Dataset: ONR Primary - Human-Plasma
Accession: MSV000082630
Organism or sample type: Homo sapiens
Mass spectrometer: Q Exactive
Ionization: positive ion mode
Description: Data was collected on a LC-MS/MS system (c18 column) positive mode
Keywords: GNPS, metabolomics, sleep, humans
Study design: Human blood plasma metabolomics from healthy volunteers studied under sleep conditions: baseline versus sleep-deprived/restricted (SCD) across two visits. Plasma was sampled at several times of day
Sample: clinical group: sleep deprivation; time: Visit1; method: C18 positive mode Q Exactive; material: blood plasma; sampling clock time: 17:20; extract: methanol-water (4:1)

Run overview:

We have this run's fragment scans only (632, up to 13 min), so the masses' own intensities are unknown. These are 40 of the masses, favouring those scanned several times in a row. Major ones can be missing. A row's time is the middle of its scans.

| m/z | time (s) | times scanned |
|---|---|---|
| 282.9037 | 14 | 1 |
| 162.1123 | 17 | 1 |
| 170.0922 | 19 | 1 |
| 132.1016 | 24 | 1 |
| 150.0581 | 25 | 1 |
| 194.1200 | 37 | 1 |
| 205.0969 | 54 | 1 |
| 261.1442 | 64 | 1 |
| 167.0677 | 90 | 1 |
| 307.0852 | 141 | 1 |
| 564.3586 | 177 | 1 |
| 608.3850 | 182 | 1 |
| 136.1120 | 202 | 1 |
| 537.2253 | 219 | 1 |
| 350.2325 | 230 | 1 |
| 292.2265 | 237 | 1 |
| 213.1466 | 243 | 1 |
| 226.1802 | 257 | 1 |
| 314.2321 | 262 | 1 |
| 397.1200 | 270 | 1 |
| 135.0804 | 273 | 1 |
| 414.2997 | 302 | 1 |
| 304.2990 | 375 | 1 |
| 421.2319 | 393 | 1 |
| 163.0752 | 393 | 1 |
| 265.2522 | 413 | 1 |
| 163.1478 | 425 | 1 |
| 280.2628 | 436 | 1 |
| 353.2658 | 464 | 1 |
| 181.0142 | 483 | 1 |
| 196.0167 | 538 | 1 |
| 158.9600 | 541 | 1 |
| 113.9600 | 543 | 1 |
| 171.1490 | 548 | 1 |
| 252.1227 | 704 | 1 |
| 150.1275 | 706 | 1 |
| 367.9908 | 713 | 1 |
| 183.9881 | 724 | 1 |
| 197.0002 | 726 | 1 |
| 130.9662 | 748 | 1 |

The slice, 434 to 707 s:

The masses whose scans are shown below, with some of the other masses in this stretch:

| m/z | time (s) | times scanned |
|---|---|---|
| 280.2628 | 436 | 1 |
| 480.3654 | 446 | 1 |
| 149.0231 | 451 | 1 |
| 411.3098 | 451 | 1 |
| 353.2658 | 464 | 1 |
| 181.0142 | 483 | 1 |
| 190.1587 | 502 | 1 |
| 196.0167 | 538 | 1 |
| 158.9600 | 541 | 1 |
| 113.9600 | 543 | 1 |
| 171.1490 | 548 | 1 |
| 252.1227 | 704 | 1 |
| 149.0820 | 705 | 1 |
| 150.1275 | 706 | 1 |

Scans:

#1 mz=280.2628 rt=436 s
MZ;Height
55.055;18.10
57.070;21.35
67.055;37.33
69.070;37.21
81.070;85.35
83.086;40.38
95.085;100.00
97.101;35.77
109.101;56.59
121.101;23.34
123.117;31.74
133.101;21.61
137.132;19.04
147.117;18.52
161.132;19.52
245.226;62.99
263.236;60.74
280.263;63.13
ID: Ion formula C18H34NO+; adduct and structure open. Likely class: Fatty Acyls.
Peak assignments: 55.055: C4H7+; 57.070: C4H9+; 67.055: C5H7+; 69.070: C5H9+; 81.070: C6H9+; 83.086: C6H11+; 95.085: C7H11+; 97.101: C7H13+; 109.101: C8H13+; 121.101: C9H13+; 123.117: C9H15+; 133.101: C10H13+; 137.132: C10H17+; 147.117: C11H15+; 245.226: C18H29+ loss of H2O + NH3; 263.236: C18H31O+ loss of NH3; 280.263: C18H34NO+ precursor

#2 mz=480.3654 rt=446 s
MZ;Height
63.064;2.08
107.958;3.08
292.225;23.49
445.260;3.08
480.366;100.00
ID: Ion formula C26H51NNaO5+; adduct and structure open.
Peak assignments: 292.225: C16H31NNaO2+; 480.366: C26H51NNaO5+ precursor

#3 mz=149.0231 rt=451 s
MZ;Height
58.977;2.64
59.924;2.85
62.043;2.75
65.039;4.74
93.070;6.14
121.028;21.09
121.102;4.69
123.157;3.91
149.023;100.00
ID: Ion formula C8H5O3+; adduct and structure open.
Peak assignments: 65.039: C5H5+ loss of C3O3; 121.028: C7H5O2+ loss of CO; 149.023: C8H5O3+ precursor

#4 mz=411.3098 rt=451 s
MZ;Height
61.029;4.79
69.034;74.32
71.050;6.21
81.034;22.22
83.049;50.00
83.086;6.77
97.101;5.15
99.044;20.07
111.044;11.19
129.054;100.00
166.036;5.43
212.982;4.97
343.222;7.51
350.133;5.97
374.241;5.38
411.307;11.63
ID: Ion formula C24H43O5+; adduct and structure open.
Peak assignments: 61.029: C2H5O2+; 69.034: C4H5O+; 71.050: C4H7O+; 81.034: C5H5O+; 83.049: C5H7O+; 83.086: C6H11+; 97.101: C7H13+; 99.044: C5H7O2+; 111.044: C6H7O2+; 129.054: C6H9O3+; 411.307: C24H43O5+ precursor

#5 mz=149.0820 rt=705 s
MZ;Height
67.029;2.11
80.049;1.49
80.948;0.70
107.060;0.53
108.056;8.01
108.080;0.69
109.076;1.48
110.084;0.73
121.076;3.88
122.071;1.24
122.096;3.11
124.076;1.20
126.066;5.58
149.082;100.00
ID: Ion formula C7H9N4+; adduct and structure open.
Peak assignments: 67.029: C3H3N2+ loss of C4H6N2; 80.049: C5H6N+ loss of C2H3N3; 107.060: C6H7N2+ loss of CH2N2; 108.056: C5H6N3+ loss of C2H3N; 109.076: C6H9N2+ loss of CN2; 122.071: C6H8N3+ loss of HCN; 149.082: C7H9N4+ precursor

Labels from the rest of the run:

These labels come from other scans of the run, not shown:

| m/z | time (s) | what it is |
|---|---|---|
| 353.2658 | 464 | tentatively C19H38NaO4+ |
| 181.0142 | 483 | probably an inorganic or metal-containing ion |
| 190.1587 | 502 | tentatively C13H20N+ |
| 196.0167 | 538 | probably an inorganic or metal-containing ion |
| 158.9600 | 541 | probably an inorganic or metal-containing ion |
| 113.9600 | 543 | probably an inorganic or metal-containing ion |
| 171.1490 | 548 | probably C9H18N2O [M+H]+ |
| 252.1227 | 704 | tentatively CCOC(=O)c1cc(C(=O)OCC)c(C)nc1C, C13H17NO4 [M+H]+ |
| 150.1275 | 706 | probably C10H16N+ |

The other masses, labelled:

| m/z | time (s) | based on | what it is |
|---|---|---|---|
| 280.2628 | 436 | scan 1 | C18H34NO+ |
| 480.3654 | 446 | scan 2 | C26H51NNaO5+ |
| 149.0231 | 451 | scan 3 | C8H5O3+ |
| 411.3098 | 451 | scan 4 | C24H43O5+ |
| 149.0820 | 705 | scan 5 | C7H9N4+ |